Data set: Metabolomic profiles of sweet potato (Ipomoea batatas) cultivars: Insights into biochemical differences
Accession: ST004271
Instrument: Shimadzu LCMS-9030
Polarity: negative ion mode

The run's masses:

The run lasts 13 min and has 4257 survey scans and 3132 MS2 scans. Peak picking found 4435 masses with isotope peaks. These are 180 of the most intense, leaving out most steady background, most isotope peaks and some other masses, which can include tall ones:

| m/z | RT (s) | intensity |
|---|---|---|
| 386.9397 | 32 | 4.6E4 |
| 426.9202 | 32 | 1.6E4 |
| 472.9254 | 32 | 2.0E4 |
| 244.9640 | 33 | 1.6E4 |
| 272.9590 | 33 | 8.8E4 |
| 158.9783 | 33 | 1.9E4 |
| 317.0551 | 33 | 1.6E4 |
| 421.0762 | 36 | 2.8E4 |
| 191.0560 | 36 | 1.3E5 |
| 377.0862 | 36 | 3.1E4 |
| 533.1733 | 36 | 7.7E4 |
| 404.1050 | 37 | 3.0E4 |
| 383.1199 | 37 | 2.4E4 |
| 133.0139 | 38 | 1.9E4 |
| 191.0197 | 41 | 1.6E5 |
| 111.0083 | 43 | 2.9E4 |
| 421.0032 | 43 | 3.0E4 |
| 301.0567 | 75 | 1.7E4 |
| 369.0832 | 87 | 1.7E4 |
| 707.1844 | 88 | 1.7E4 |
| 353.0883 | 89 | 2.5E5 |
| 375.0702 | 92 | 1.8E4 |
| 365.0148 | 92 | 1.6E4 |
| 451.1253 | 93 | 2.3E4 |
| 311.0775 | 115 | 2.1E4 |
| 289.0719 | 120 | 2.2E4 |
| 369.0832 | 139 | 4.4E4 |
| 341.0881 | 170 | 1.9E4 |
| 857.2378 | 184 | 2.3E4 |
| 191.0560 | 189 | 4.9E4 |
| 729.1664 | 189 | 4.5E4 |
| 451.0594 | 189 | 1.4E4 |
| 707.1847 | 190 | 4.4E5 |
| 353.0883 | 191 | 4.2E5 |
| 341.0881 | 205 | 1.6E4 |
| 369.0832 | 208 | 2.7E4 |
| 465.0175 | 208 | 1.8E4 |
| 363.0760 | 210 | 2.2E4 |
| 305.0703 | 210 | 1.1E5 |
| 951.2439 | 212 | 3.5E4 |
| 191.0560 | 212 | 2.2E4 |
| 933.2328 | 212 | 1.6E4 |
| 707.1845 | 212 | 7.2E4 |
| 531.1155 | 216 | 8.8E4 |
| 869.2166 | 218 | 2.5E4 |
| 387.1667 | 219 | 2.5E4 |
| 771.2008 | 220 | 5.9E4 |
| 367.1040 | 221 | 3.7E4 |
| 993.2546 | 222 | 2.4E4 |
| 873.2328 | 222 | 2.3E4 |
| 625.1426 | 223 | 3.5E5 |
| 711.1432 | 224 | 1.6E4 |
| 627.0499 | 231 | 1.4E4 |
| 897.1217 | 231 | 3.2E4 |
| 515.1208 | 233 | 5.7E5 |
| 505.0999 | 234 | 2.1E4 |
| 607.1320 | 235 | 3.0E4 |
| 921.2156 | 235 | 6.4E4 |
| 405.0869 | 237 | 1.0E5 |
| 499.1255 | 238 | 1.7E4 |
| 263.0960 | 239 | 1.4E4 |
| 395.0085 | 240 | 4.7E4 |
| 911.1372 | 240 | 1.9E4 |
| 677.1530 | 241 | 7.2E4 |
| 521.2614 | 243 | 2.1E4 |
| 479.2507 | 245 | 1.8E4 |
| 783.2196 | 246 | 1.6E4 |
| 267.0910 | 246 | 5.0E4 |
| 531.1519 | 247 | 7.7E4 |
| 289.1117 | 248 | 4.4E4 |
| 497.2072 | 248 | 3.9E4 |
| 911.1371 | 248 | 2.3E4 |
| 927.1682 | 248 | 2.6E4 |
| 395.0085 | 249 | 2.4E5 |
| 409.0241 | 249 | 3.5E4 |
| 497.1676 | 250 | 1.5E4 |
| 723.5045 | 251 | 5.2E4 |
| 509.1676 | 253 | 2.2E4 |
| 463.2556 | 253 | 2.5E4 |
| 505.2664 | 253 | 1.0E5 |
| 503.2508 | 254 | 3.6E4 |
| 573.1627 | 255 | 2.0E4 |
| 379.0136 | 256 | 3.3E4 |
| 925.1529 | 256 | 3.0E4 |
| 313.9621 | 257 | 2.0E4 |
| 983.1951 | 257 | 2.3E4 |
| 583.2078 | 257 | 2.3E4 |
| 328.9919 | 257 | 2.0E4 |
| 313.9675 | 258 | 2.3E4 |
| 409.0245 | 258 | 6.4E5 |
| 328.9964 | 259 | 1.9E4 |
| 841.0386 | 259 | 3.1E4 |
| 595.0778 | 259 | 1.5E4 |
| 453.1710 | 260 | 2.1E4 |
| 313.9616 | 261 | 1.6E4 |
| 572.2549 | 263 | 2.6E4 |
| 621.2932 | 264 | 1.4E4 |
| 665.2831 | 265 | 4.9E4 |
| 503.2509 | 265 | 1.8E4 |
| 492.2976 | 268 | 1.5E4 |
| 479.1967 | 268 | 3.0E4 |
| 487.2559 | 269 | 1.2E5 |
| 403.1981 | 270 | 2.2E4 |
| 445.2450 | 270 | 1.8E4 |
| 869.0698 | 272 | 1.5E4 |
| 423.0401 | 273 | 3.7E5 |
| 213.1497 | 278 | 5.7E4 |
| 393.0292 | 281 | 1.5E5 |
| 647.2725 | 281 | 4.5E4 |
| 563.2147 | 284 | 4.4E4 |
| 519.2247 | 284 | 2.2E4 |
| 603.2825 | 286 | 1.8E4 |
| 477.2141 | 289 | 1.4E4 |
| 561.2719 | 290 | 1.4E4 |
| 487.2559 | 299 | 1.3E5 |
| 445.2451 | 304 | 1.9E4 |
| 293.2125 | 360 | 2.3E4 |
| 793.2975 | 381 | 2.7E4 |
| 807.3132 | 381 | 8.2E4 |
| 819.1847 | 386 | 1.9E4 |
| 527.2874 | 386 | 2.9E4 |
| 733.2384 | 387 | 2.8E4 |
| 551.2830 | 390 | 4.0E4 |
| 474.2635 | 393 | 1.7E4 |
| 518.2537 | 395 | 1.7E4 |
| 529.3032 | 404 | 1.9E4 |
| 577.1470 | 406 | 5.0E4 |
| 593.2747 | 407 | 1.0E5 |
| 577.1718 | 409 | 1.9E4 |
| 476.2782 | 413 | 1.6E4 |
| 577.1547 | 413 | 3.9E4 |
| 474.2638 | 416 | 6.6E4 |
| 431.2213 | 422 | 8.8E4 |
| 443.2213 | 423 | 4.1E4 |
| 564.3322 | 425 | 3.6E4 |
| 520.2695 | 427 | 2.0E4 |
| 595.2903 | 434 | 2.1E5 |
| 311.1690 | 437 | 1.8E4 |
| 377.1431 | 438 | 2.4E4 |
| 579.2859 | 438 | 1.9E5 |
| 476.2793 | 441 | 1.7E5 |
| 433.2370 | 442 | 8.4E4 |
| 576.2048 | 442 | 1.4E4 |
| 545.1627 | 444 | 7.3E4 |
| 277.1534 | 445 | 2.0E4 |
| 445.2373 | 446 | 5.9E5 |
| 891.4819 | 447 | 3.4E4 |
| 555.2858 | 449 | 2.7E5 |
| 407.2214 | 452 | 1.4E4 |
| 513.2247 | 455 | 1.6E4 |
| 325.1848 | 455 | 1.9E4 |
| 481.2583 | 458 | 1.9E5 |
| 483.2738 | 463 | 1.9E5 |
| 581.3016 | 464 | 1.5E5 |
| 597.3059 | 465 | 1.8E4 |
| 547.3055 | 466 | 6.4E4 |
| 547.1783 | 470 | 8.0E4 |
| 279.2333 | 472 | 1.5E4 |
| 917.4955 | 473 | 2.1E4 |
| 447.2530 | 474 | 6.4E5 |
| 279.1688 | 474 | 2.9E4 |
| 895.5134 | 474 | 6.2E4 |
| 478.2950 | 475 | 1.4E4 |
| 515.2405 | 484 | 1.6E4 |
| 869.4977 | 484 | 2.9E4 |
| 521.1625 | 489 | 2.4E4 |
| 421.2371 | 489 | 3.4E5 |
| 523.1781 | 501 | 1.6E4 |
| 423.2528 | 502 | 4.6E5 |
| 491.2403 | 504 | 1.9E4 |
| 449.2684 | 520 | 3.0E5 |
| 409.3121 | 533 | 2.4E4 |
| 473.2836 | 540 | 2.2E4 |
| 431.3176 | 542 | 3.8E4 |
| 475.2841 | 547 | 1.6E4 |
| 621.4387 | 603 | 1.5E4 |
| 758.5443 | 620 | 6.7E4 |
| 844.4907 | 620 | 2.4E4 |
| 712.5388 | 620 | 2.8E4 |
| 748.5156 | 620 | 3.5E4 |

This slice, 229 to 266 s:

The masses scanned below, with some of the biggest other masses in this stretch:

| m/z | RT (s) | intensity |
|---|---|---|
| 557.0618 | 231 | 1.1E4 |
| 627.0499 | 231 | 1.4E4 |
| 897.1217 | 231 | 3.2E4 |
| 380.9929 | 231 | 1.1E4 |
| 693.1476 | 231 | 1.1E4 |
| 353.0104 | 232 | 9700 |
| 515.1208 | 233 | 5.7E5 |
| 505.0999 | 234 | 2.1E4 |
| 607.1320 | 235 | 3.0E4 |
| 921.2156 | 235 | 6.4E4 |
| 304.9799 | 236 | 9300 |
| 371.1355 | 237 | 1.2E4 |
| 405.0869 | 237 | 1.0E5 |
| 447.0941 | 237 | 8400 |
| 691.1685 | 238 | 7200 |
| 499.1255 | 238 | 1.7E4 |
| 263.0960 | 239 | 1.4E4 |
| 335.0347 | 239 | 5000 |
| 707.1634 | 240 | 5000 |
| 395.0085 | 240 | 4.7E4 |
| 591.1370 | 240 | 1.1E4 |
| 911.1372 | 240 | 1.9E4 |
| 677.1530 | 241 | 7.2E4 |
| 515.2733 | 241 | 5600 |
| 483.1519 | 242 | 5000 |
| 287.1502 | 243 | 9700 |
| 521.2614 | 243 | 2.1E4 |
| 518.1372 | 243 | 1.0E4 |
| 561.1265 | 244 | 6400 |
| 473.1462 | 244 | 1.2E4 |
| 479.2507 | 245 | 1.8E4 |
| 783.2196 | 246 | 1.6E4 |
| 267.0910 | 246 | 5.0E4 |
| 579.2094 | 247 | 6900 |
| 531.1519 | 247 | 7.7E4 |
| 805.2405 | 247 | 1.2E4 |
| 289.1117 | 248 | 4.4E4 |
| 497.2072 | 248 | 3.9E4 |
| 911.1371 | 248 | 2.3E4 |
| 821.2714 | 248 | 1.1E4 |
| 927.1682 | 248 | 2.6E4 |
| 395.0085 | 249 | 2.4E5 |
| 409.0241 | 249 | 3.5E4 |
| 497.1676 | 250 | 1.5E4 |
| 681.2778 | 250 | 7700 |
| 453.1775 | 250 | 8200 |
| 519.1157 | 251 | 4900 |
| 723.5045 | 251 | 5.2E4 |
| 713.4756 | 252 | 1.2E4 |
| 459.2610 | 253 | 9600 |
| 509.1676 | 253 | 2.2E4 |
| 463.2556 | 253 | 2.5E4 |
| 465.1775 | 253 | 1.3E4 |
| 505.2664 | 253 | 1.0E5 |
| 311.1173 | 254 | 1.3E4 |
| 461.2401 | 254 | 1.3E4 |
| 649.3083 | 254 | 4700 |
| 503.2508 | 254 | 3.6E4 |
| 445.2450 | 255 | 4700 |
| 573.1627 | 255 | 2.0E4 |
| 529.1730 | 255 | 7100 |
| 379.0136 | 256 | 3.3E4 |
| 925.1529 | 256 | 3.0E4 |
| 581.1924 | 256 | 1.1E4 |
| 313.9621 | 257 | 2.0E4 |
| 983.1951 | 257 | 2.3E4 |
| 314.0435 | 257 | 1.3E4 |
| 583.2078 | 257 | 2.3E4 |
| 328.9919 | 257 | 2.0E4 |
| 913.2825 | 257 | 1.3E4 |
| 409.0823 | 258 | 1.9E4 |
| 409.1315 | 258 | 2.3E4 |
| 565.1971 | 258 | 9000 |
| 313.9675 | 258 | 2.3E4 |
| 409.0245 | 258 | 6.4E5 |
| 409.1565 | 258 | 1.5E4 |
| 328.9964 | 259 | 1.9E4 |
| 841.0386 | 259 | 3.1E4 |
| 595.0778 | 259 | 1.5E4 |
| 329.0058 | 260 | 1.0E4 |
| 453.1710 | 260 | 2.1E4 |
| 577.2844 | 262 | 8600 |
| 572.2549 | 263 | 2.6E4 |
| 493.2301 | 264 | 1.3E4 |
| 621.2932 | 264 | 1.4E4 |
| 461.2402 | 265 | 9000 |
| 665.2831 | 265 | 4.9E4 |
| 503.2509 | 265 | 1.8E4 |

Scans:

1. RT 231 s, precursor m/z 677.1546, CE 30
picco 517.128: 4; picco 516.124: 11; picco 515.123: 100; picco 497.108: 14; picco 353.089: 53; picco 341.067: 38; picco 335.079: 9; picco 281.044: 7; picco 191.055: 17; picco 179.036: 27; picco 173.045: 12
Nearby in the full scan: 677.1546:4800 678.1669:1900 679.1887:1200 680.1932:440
The ion is C34H29O15-. Class: Organooxygen compounds.
Annotated peaks: m/z 497.108 C25H21O11- | m/z 353.089 C16H17O9- | m/z 341.067 C18H13O7- | m/z 281.044 C16H9O5- | m/z 191.055 C7H11O6- | m/z 179.036 C9H7O4- | m/z 173.045 C7H9O5-

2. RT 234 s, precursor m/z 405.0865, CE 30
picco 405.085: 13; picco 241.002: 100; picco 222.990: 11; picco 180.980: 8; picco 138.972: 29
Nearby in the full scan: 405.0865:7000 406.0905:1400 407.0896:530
Likely formula C16H22O10S ([M-H]-, ion C16H21O10S-).
Chance of each structure for C16H22O10S [M-H]-: C=CCc1ccc(OC2OC(COS(=O)(=O)O)C(O)C(O)C2O)c(OC)c1 (in silico) (0.06) | CC(=O)CCc1ccc(OC2OC(COS(=O)(=O)O)C(O)C(O)C2O)cc1 (in silico) (0.04) | not listed (0.90)
Annotated peaks: m/z 405.085 precursor | m/z 241.002 C6H9O8S- | m/z 222.990 C6H7O7S-

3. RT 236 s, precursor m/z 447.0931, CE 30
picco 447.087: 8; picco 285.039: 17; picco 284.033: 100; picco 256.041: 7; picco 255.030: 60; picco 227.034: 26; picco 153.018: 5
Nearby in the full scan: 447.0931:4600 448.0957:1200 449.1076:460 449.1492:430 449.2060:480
Neutral formula C21H20O11 ([M-H]-); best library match Kaempferol-3-O-glucoside, SMILES O=c1c(OC2OC(CO)C(O)C(O)C2O)c(-c2ccc(O)cc2)oc2cc(O)cc(O)c12. A positional isomer or stereoisomer could give the same spectrum. (Phenylpropanoids and polyketides / Flavonoids).
Annotated peaks: m/z 284.033 C15H8O6-• | m/z 227.034 C13H7O4-

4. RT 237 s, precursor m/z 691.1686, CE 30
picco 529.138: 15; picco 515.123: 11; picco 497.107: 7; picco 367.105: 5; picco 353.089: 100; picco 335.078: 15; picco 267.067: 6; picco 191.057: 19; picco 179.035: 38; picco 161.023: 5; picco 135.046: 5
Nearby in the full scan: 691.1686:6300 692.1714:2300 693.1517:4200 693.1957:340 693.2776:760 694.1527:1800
Likely formula C35H32O15 ([M-H]-, ion C35H31O15-). Class: Organooxygen compounds.
Chance of each structure for C35H32O15 [M-H]-: COc1cc(C=CC(=O)OC2C(OC(=O)C=Cc3ccc(O)c(O)c3)CC(O)(C(=O)O)CC2OC(=O)C=Cc2ccc(O)c(O)c2)ccc1O (0.21) | COC(=O)C1(O)CC(OC(=O)C=Cc2ccc(O)c(O)c2)C(OC(=O)C=Cc2ccc(O)c(O)c2)C(OC(=O)C=Cc2ccc(O)c(O)c2)C1 (0.06) | COc1cc(C=CC(=O)OC2CC(O)(C(=O)O)CC(OC(=O)C=Cc3ccc(O)c(O)c3)C2OC(=O)C=Cc2ccc(O)c(O)c2)ccc1O (in silico) (0.06) | not listed (0.67)
Annotated peaks: m/z 497.107 C25H21O11- | m/z 367.105 C17H19O9- | m/z 353.089 C16H17O9- | m/z 335.078 C16H15O8- | m/z 267.067 C16H11O4- | m/z 191.057 C7H11O6- | m/z 179.035 C9H7O4-

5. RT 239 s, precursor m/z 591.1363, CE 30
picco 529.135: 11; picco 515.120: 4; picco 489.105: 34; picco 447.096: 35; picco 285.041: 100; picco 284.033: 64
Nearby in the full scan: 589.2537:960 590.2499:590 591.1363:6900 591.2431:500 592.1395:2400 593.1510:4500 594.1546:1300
The ion is C27H27O15-. Class: Flavonoids.
Annotated peaks: m/z 529.135 C26H25O12- | m/z 515.120 C25H23O12- | m/z 489.105 C23H21O12- | m/z 285.041 C15H9O6- | m/z 284.033 C15H8O6-•

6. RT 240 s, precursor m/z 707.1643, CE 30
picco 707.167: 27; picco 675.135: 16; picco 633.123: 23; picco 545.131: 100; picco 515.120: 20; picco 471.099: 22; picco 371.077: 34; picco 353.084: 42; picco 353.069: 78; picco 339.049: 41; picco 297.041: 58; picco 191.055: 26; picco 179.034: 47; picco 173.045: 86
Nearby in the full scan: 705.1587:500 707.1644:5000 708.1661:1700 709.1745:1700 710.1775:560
The ion is C35H31O16-.
Annotated peaks: m/z 707.167 precursor | m/z 675.135 C34H27O15- | m/z 633.123 C32H25O14- | m/z 545.131 C26H25O13- | m/z 515.120 C25H23O12- | m/z 371.077 C19H15O8- | m/z 339.049 C18H11O7- | m/z 297.041 C16H9O6- | m/z 179.034 C9H7O4- | m/z 173.045 C7H9O5-

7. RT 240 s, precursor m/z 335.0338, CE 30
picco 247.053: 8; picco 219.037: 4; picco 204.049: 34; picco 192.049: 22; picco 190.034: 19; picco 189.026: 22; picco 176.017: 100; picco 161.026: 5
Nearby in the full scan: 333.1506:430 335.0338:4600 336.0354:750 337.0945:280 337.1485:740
Likely formula C14H12N2O6S ([M-H]-, ion C14H11N2O6S-).
Annotated peaks: m/z 204.049 C11H10NOS- | m/z 190.034 C10H8NOS- | m/z 189.026 C10H7NOS-• | m/z 176.017 C9H6NOS-

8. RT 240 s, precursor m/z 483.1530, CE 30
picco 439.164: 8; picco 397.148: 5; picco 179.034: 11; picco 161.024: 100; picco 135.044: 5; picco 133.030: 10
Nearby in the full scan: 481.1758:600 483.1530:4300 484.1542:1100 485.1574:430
Likely formula C22H28O12 ([M-H]-, ion C22H27O12-). Class: Cinnamic acids and derivatives.
Annotated peaks: m/z 397.148 C19H25O9- | m/z 179.034 C9H7O4- | m/z 161.024 C9H5O3- | m/z 133.030 C8H5O2-

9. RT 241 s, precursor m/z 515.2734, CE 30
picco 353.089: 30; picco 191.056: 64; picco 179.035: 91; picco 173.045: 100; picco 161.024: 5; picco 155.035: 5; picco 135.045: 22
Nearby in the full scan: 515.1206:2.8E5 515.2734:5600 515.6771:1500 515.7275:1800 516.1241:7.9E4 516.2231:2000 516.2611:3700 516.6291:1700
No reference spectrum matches. Candidate ion formulas, none certain: C23H39N4O9- 0.18. The spectrum may be mixed.

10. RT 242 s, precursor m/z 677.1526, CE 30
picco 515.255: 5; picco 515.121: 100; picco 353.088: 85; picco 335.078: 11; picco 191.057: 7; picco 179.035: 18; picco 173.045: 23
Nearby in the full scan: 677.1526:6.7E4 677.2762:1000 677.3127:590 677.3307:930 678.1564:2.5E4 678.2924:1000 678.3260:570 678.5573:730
Putatively 3,4,5-tricaffeoylquinic acid (C34H30O15, [M-H]-): Oc1cc(C=CC(=O)OC2CC(O)(C(=O)O)CC(OC(=O)C=Cc3ccc(O)c(O)c3)C2OC(=O)C=Cc2ccc(O)c(O)c2)ccc1O. Class: Organic oxygen compounds > Organooxygen compounds.
Annotated peaks: m/z 515.121 C25H23O12- | m/z 353.088 C16H17O9- | m/z 335.078 C16H15O8- | m/z 191.057 C7H11O6- quinate | m/z 179.035 C9H7O4- caffeate | m/z 173.045 C7H9O5-

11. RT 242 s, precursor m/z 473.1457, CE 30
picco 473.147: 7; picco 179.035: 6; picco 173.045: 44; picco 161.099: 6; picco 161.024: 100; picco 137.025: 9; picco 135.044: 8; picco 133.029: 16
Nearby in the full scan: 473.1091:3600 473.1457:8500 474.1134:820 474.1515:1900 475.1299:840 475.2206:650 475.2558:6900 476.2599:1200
Likely formula C24H26O10 ([M-H]-, ion C24H25O10-).
Annotated peaks: m/z 473.147 precursor | m/z 179.035 C9H7O4- | m/z 173.045 C7H9O5- | m/z 161.024 C9H5O3- | m/z 137.025 C7H5O3- | m/z 133.029 C8H5O2-

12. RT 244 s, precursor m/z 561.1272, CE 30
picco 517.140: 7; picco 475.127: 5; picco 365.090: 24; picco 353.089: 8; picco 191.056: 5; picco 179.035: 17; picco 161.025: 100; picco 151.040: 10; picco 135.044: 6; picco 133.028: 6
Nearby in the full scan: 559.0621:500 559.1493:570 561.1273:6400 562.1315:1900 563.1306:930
The ion is C26H25O14-.
Annotated peaks: m/z 353.089 C16H17O9- | m/z 191.056 C7H11O6- | m/z 179.035 C9H7O4- | m/z 161.025 C9H5O3- | m/z 151.040 C8H7O3- | m/z 135.044 C8H7O2-

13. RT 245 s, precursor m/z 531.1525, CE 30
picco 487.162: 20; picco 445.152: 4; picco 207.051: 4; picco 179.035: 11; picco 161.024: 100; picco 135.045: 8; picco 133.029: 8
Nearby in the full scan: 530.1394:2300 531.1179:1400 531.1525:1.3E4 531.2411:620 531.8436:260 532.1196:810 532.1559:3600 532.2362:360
Likely formula C26H28O12 ([M-H]-, ion C26H27O12-). Class: Cinnamic acids and derivatives.
Annotated peaks: m/z 487.162 C25H27O10- | m/z 445.152 C23H25O9- | m/z 207.051 C7H11O7- | m/z 179.035 C9H7O4- | m/z 161.024 C9H5O3- | m/z 135.045 C8H7O2- | m/z 133.029 C8H5O2-

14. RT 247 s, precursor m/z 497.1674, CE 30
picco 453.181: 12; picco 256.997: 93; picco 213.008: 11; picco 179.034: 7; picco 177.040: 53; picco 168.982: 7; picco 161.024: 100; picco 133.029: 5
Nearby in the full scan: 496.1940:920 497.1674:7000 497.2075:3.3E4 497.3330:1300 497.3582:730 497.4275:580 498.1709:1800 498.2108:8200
The ion is C23H29O12-.
Annotated peaks: m/z 179.034 C9H7O4- | m/z 177.040 C6H9O6- | m/z 161.024 C9H5O3- | m/z 133.029 C8H5O2-

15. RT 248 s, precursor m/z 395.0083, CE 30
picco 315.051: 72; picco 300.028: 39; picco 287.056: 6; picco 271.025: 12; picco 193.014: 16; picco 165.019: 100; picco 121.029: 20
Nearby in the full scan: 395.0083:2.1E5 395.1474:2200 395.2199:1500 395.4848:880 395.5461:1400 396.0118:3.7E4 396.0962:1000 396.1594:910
Likely formula C16H12O10S ([M-H]-, ion C16H11O10S-). Class: Flavonoids.
Chance of each structure for C16H12O10S [M-H]-: Rhamnetin 3-O-sulfate, COc1cc(O)c2c(=O)c(OS(=O)(=O)O)c(-c3ccc(O)c(O)c3)oc2c1 (0.07) | COc1cc(O)c2c(=O)c(O)c(-c3ccc(O)c(OS(=O)(=O)O)c3)oc2c1 (in silico) (0.07) | not listed (0.86)
Annotated peaks: m/z 315.051 C16H11O7- | m/z 300.028 C15H8O7-• | m/z 287.056 C15H11O6- | m/z 193.014 C9H5O5- | m/z 165.019 C8H5O4- | m/z 121.029 C7H5O2-

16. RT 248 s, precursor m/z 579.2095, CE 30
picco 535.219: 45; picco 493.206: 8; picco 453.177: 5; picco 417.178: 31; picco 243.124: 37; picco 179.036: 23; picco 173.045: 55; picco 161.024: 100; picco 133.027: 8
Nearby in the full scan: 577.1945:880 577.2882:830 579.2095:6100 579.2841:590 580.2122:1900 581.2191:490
Likely formula C28H36O13 ([M-H]-, ion C28H35O13-).
Annotated peaks: m/z 535.219 C27H35O11- | m/z 493.206 C25H33O10- | m/z 453.177 C22H29O10- | m/z 243.124 C12H19O5- | m/z 179.036 C9H7O4- | m/z 173.045 C7H9O5- | m/z 161.024 C9H5O3-

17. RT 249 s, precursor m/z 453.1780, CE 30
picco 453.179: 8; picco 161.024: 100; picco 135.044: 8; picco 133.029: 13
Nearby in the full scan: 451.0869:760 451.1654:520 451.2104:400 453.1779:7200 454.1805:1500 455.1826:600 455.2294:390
Likely formula C22H30O10 ([M-H]-, ion C22H29O10-).
Annotated peaks: m/z 453.179 precursor | m/z 161.024 C9H5O3- | m/z 135.044 C8H7O2- | m/z 133.029 C8H5O2-

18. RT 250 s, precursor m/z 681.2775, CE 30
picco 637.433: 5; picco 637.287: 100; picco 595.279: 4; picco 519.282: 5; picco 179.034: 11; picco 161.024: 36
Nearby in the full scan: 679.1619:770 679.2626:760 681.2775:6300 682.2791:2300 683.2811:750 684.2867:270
Likely formula C33H46O15 ([M-H]-, ion C33H45O15-).
Annotated peaks: m/z 637.287 C32H45O13- | m/z 179.034 C9H7O4- | m/z 161.024 C9H5O3-

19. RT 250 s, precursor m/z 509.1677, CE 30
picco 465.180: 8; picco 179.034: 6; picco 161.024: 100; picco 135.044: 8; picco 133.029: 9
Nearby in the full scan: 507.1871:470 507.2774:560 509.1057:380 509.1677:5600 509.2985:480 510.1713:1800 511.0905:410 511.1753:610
Likely formula C24H30O12 ([M-H]-, ion C24H29O12-).
Annotated peaks: m/z 179.034 C9H7O4- | m/z 161.024 C9H5O3- | m/z 135.044 C8H7O2- | m/z 133.029 C8H5O2-

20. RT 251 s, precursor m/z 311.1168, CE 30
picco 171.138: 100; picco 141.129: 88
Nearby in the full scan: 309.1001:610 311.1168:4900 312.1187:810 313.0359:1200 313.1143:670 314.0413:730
Likely formula C12H24O7S ([M-H]-, ion C12H23O7S-). This scan alone may not settle the call.
Chance of each structure for C12H24O7S [M-H]-: CC(CCCCCCCC(O)CC(=O)O)OS(=O)(=O)O (in silico) (0.10) | not listed (0.90)
Annotated peaks: m/z 171.138 C10H19O2- | m/z 141.129 C9H17O-

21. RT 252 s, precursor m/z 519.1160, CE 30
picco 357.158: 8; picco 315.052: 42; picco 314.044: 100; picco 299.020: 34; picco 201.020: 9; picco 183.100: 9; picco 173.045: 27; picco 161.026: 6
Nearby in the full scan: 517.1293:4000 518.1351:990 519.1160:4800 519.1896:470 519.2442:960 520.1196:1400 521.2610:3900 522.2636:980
Likely formula C24H24O13 ([M-H]-, ion C24H23O13-). Class: Flavonoids.
Annotated peaks: m/z 315.052 C16H11O7- | m/z 314.044 C16H10O7-• | m/z 173.045 C7H9O5-

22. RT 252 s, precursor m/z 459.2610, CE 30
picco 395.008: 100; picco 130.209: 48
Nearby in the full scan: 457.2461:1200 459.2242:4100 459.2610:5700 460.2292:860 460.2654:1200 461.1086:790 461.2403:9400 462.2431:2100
Ion formula probably C23H39O9-. This ion alone may not settle the call. Much of the strong signal is not assigned to this ion.

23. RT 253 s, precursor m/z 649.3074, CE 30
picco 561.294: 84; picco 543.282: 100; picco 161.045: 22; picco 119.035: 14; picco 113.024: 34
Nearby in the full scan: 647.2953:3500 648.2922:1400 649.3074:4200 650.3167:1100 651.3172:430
The ion is C30H49O15-.
Annotated peaks: m/z 543.282 C27H43O11- | m/z 161.045 C6H9O5- | m/z 119.035 C4H7O4- | m/z 113.024 C5H5O3-

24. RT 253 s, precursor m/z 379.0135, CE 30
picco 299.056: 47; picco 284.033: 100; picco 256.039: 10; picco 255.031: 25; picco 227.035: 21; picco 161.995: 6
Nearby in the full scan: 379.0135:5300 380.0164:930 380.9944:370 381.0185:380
Likely formula C16H12O9S ([M-H]-, ion C16H11O9S-). Class: Flavonoids.
Chance of each structure for C16H12O9S [M-H]-: COc1c(-c2ccc(O)cc2)oc2cc(OS(=O)(=O)O)cc(O)c2c1=O (in silico) (0.13) | not listed (0.87)
Annotated peaks: m/z 299.056 C16H11O6- | m/z 284.033 C15H8O6-• | m/z 227.035 C13H7O4-

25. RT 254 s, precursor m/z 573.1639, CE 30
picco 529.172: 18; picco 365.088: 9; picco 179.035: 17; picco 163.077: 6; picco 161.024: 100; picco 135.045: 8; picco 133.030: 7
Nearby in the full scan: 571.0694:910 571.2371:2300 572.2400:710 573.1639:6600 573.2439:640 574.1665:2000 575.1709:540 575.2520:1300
Likely formula C28H30O13 ([M-H]-, ion C28H29O13-). Class: Organooxygen compounds.
Annotated peaks: m/z 529.172 C27H29O11- | m/z 365.088 C17H17O9- | m/z 179.035 C9H7O4- | m/z 163.077 C10H11O2- | m/z 161.024 C9H5O3- | m/z 135.045 C8H7O2- | m/z 133.030 C8H5O2-

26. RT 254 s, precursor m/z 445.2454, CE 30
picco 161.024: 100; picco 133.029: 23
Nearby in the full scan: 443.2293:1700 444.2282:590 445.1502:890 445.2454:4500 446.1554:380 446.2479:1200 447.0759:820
Ion formula probably C22H37O9-. This ion alone may not settle the call.
Annotated peaks: m/z 161.024 C9H5O3- | m/z 133.029 C8H5O2-

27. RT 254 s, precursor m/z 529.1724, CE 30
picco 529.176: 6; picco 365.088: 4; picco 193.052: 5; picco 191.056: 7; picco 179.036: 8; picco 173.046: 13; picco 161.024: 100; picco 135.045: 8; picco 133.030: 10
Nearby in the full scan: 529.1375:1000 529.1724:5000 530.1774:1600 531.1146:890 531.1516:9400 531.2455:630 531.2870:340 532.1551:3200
Elutes with scan 25, which has this ion among its fragments, so it may be a piece formed before the scan. Going by this scan only: The ion is C27H29O11-. Class: Organooxygen compounds.
Annotated peaks: m/z 529.176 precursor | m/z 365.088 C17H17O9- | m/z 191.056 C7H11O6- | m/z 179.036 C9H7O4- | m/z 173.046 C7H9O5- | m/z 161.024 C9H5O3- | m/z 135.045 C8H7O2- | m/z 133.030 C8H5O2-

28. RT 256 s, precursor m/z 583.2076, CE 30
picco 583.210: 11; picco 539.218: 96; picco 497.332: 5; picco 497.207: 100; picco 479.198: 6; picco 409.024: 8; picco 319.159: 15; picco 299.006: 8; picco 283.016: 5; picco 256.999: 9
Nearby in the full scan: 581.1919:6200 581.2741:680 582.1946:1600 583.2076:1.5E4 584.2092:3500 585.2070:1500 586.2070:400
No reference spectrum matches. Formula: undetermined. Precursor loses CO2 to 539.218, C3H2O3 to 497.207.

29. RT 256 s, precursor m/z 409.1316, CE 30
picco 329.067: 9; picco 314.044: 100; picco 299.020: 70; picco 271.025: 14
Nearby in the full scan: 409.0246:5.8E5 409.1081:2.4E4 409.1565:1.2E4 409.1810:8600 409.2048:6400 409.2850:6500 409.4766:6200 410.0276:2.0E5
Likely multiply charged ion. This ion alone may not settle the call. The spectrum may be mixed.

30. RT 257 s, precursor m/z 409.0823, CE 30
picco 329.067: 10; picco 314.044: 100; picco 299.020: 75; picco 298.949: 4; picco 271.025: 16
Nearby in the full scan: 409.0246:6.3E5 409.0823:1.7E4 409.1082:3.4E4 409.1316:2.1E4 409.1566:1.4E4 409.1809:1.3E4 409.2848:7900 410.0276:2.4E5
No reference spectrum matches. Candidate ion formulas, none certain: C17H18N2O8P- 0.25; C16H17N4O7S- 0.11; C19H22ClN2O2S2- 0.11. The spectrum may be mixed.

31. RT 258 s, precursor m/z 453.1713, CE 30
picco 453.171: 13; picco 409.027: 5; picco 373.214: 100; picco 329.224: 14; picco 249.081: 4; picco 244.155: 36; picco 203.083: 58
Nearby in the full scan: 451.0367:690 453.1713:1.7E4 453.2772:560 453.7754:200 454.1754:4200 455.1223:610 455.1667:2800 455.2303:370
Likely formula C21H30N2O7S ([M-H]-, ion C21H29N2O7S-).
Chance of each structure for C21H30N2O7S [M-H]-: O=C(CCCCCCCCCOS(=O)(=O)O)NC(Cc1c[nH]c2ccccc12)C(=O)O (in silico) (0.13) | CC(CCCCCCCC(=O)NC(Cc1c[nH]c2ccccc12)C(=O)O)OS(=O)(=O)O (in silico) (0.05) | not listed (0.82)
Annotated peaks: m/z 453.171 precursor | m/z 373.214 C21H29N2O4- | m/z 329.224 C20H29N2O2- | m/z 249.081 C10H17O5S- | m/z 244.155 C12H22NO4- | m/z 203.083 C11H11N2O2-

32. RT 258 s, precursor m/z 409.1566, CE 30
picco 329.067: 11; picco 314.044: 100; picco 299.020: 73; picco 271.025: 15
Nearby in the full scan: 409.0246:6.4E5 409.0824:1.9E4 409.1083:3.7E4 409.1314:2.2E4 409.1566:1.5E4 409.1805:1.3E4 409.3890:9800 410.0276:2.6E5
Likely multiply charged ion. This ion alone may not settle the call. The spectrum may be mixed.

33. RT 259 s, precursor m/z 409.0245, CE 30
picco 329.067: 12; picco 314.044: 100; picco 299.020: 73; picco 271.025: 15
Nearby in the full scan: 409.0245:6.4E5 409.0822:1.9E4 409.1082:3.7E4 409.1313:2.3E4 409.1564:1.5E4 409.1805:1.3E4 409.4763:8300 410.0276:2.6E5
Likely formula C17H14O10S ([M-H]-, ion C17H13O10S-). Class: Flavonoids.
Annotated peaks: m/z 329.067 C17H13O7- | m/z 314.044 C16H10O7-•

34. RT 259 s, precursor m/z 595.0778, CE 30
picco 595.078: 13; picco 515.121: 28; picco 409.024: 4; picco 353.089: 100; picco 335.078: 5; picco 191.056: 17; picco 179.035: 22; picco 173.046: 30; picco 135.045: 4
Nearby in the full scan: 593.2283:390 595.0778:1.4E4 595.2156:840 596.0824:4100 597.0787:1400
The ion is C25H23O15S-.
Annotated peaks: m/z 595.078 precursor | m/z 515.121 C25H23O12- | m/z 353.089 C16H17O9- | m/z 335.078 C16H15O8- | m/z 191.056 C7H11O6- | m/z 179.035 C9H7O4- | m/z 173.046 C7H9O5- | m/z 135.045 C8H7O2-

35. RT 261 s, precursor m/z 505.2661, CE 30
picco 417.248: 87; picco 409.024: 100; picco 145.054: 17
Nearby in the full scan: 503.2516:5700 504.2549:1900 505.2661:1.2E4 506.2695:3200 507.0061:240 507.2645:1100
Ion formula probably C24H41O11-. This scan alone may not settle the call. Much of the strong signal is not assigned to this ion.

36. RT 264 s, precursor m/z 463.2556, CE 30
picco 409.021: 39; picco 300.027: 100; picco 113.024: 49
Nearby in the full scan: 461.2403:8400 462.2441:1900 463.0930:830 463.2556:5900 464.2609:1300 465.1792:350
Ion formula probably C22H39O10-. This scan alone may not settle the call. Much of the strong signal is not assigned to this ion.

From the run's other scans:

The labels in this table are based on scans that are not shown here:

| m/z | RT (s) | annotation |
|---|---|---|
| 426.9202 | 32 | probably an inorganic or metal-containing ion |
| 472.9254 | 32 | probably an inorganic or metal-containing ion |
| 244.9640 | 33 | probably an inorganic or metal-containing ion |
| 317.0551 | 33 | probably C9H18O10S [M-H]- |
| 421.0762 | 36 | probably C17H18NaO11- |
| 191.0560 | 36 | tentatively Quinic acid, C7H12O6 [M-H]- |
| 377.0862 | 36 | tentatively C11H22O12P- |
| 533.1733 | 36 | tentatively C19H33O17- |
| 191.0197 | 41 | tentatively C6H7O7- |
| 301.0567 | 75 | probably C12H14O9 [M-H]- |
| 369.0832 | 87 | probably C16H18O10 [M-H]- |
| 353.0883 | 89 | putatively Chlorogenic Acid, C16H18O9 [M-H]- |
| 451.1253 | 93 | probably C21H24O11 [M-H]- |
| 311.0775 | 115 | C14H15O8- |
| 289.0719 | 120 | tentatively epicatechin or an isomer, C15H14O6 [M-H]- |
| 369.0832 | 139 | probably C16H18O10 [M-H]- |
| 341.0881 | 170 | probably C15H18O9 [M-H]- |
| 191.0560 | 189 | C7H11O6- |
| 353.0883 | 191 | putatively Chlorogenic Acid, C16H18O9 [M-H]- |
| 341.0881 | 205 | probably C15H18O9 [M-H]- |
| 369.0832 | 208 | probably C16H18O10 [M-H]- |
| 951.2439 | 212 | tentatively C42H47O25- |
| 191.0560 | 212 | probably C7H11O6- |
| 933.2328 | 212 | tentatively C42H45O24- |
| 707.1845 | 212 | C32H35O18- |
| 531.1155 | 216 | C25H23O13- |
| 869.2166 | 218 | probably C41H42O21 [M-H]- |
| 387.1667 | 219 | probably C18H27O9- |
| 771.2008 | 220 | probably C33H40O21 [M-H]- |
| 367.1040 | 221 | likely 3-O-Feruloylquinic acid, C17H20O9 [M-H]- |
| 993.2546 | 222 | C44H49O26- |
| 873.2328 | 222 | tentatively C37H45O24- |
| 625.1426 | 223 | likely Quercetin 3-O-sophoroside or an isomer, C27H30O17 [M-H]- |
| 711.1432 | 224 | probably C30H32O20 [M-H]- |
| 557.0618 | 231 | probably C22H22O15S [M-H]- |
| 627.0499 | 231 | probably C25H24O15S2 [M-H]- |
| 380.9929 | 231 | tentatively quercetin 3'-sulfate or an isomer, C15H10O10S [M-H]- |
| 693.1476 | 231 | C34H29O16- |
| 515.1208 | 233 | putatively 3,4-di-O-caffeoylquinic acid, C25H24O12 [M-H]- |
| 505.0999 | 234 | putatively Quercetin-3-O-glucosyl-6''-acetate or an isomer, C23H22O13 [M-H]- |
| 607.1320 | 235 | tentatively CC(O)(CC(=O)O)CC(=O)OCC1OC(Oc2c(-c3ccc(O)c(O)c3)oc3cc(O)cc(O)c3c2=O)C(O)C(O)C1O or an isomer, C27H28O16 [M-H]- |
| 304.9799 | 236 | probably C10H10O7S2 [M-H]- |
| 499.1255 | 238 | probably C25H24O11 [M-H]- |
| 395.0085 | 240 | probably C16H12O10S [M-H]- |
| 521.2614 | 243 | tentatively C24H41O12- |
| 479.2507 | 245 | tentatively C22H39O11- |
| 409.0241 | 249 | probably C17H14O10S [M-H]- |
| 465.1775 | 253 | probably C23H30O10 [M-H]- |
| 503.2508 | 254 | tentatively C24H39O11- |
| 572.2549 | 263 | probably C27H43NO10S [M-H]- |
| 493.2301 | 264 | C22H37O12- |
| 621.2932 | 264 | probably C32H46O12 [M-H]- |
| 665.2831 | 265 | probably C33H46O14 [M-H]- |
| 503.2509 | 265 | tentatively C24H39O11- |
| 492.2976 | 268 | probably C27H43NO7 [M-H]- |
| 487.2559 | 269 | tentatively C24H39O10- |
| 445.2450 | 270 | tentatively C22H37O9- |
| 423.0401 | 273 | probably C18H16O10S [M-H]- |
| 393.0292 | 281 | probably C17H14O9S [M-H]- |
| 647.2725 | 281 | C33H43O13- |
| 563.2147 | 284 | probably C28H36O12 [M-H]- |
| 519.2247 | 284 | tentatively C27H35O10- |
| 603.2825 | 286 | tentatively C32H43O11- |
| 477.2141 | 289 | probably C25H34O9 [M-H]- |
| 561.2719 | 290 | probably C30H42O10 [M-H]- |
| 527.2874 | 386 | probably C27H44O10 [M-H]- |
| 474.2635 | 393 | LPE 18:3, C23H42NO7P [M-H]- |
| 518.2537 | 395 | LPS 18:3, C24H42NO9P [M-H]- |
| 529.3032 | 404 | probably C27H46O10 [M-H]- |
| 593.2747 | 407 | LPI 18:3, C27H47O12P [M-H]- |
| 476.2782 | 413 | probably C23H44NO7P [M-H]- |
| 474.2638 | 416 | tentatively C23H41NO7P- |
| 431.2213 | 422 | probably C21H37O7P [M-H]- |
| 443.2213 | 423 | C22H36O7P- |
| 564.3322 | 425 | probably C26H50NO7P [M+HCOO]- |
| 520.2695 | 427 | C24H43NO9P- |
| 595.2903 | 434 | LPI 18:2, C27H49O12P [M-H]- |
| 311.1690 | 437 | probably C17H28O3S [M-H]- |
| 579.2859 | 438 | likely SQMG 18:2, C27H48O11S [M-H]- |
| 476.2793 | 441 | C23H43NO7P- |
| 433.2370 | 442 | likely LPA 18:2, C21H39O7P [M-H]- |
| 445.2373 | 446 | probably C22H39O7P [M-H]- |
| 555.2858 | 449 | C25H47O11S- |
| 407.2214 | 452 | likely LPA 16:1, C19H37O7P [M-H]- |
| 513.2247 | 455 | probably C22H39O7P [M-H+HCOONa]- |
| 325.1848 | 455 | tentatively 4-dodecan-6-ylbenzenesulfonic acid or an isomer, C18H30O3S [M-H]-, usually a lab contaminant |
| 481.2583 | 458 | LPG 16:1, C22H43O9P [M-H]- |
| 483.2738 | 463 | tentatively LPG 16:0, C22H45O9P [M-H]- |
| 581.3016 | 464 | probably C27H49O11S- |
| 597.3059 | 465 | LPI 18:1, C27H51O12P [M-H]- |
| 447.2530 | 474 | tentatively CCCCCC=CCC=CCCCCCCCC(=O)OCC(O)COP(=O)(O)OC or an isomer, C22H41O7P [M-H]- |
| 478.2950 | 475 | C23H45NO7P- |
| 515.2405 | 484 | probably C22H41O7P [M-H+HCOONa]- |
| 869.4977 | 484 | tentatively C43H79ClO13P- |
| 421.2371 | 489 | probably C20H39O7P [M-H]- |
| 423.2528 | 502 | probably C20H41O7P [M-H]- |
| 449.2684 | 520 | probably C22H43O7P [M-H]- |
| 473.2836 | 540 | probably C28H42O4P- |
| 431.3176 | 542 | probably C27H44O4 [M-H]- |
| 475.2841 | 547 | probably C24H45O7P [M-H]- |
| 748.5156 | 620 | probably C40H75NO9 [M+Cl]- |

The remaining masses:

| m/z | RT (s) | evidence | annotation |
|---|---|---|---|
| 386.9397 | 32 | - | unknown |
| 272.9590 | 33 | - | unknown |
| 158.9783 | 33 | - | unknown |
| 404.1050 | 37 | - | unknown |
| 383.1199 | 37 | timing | probably [2M-H]- of the molecule that gives 191.0560 (tentatively Quinic acid) |
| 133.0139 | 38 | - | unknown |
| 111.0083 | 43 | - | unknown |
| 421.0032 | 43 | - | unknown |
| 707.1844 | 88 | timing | probably [2M-H]- of the molecule that gives 353.0883 (putatively Chlorogenic Acid) |
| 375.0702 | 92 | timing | probably [M+Na-2H]- of the molecule that gives 353.0883 (putatively Chlorogenic Acid) |
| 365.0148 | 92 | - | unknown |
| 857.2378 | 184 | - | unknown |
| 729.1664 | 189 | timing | probably [2M+Na-2H]- of the molecule that gives 353.0883 (putatively Chlorogenic Acid) |
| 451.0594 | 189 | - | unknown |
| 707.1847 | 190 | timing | probably [2M-H]- of the molecule that gives 353.0883 (putatively Chlorogenic Acid) |
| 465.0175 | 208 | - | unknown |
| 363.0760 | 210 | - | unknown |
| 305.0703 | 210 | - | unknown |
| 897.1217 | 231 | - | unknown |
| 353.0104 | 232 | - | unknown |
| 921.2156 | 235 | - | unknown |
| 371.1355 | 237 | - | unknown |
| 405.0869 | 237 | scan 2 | probably C16H22O10S [M-H]- |
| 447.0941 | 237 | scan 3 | putatively Kaempferol-3-O-glucoside or an isomer, C21H20O11 [M-H]- |
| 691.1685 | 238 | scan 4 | probably C35H32O15 [M-H]- |
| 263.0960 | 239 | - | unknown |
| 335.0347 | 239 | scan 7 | probably C14H12N2O6S [M-H]- |
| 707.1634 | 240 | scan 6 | C35H31O16- |
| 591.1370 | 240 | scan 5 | C27H27O15- |
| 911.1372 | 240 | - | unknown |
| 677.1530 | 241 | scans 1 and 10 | putatively 3,4,5-tricaffeoylquinic acid, C34H30O15 [M-H]- |
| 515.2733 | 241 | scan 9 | unknown |
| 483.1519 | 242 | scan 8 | probably C22H28O12 [M-H]- |
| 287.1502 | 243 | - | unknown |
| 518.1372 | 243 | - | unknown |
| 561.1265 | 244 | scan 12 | C26H25O14- |
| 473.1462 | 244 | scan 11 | probably C24H26O10 [M-H]- |
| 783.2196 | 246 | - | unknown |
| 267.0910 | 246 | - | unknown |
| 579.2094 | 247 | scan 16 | probably C28H36O13 [M-H]- |
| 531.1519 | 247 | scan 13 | probably C26H28O12 [M-H]- |
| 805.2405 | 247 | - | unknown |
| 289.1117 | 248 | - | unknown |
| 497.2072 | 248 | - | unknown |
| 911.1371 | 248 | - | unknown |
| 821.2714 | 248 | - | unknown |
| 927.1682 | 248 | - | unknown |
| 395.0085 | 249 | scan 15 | probably C16H12O10S [M-H]- |
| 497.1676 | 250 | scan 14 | C23H29O12- |
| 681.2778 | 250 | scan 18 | probably C33H46O15 [M-H]- |
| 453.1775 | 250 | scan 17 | probably C22H30O10 [M-H]- |
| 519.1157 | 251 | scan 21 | probably C24H24O13 [M-H]- |
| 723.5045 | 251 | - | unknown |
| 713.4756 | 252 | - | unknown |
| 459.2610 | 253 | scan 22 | tentatively C23H39O9- (the spectrum may be mixed) |
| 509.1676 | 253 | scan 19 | probably C24H30O12 [M-H]- |
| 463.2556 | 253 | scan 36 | tentatively C22H39O10- (the spectrum may be mixed) |
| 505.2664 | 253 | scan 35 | tentatively C24H41O11- (the spectrum may be mixed) |
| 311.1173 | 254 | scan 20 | probably C12H24O7S [M-H]- |
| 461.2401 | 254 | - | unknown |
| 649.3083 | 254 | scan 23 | C30H49O15- |
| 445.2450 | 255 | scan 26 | tentatively C22H37O9- |
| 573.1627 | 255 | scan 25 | probably C28H30O13 [M-H]- |
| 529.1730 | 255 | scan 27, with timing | C27H29O11-, probably an in-source fragment of the molecule that gives 573.1627 (C28H30O13) |
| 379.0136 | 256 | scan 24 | probably C16H12O9S [M-H]- |
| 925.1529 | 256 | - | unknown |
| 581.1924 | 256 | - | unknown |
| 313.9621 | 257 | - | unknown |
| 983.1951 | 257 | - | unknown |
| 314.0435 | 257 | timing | probably an in-source fragment of the molecule that gives 409.0245 (C17H14O10S) |
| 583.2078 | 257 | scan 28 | unknown |
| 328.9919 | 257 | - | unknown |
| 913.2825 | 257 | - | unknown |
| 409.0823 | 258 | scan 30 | unknown |
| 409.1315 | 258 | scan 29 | probably a multiply charged ion |
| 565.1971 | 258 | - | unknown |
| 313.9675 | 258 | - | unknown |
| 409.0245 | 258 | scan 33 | probably C17H14O10S [M-H]- |
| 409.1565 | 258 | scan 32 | probably a multiply charged ion |
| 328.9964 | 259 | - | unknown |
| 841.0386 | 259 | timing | probably [2M+Na-2H]- of the molecule that gives 409.0245 (C17H14O10S) |
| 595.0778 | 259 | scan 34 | C25H23O15S- |
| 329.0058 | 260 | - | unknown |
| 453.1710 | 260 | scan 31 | probably C21H30N2O7S [M-H]- |
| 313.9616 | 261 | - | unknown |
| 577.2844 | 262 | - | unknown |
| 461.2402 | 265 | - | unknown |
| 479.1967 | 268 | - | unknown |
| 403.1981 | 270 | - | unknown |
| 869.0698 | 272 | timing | probably [2M+Na-2H]- of the molecule that gives 423.0401 (C18H16O10S) |
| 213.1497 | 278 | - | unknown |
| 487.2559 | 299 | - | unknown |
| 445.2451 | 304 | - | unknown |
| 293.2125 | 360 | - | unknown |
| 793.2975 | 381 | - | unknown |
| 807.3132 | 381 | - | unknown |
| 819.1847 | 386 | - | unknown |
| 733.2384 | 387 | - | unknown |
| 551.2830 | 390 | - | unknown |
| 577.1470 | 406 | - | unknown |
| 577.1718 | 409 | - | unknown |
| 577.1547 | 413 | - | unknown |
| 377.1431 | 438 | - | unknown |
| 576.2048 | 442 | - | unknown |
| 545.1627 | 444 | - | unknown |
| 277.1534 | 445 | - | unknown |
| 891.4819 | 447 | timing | probably [2M-H]- of the molecule that gives 445.2373 (C22H39O7P) |
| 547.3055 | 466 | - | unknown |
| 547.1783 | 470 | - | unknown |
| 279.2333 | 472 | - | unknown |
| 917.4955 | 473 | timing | probably [2M+Na-2H]- of the molecule that gives 447.2530 (tentatively CCCCCC=CCC=CCCCCCCCC(=O)OCC(O)COP(=O)(O)OC or an isomer) |
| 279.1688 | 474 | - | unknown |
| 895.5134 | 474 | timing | probably [2M-H]- of the molecule that gives 447.2530 (tentatively CCCCCC=CCC=CCCCCCCCC(=O)OCC(O)COP(=O)(O)OC or an isomer) |
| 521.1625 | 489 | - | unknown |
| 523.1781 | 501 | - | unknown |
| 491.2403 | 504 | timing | probably [M-H+HCOONa]- of the molecule that gives 423.2528 (C20H41O7P) |
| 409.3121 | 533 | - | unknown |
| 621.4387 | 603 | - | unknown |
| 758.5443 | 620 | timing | probably [M+HCOO]- of the molecule that gives 748.5156 (C40H75NO9) |
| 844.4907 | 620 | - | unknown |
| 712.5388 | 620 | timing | probably [M-H]- of the molecule that gives 748.5156 (C40H75NO9) |

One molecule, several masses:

- At 36 s, 2 masses probably come from one molecule, tentatively Quinic acid (C7H12O6): 191.0560 [M-H]- and 383.1199 [2M-H]-.
- At 89 s, 3 masses probably come from one molecule, putatively Chlorogenic Acid (C16H18O9): 353.0883 [M-H]-, 375.0702 [M+Na-2H]- and 707.1844 [2M-H]-.
- At 191 s, 3 masses probably come from one molecule, putatively Chlorogenic Acid (C16H18O9): 353.0883 [M-H]-, 707.1847 [2M-H]- and 729.1664 [2M+Na-2H]-.
- At 255 s, 2 masses probably come from one molecule, C28H30O13: 573.1627 [M-H]- and 529.1730 fragment.
- At 258 s, 3 masses probably come from one molecule, C17H14O10S: 409.0245 [M-H]-, 841.0386 [2M+Na-2H]- and 314.0435 fragment.
- At 273 s, 2 masses probably come from one molecule, C18H16O10S: 423.0401 [M-H]- and 869.0698 [2M+Na-2H]-.
- At 446 s, 2 masses probably come from one molecule, C22H39O7P: 445.2373 [M-H]- and 891.4819 [2M-H]-.
- At 474 s, 3 masses probably come from one molecule, tentatively CCCCCC=CCC=CCCCCCCCC(=O)OCC(O)COP(=O)(O)OC or an isomer (C22H41O7P): 447.2530 [M-H]-, 895.5134 [2M-H]- and 917.4955 [2M+Na-2H]-.
- At 502 s, 2 masses probably come from one molecule, C20H41O7P: 423.2528 [M-H]- and 491.2403 [M-H+HCOONa]-.
- At 620 s, 3 masses probably come from one molecule, C40H75NO9: 748.5156 [M+Cl]-, 712.5388 [M-H]- and 758.5443 [M+HCOO]-.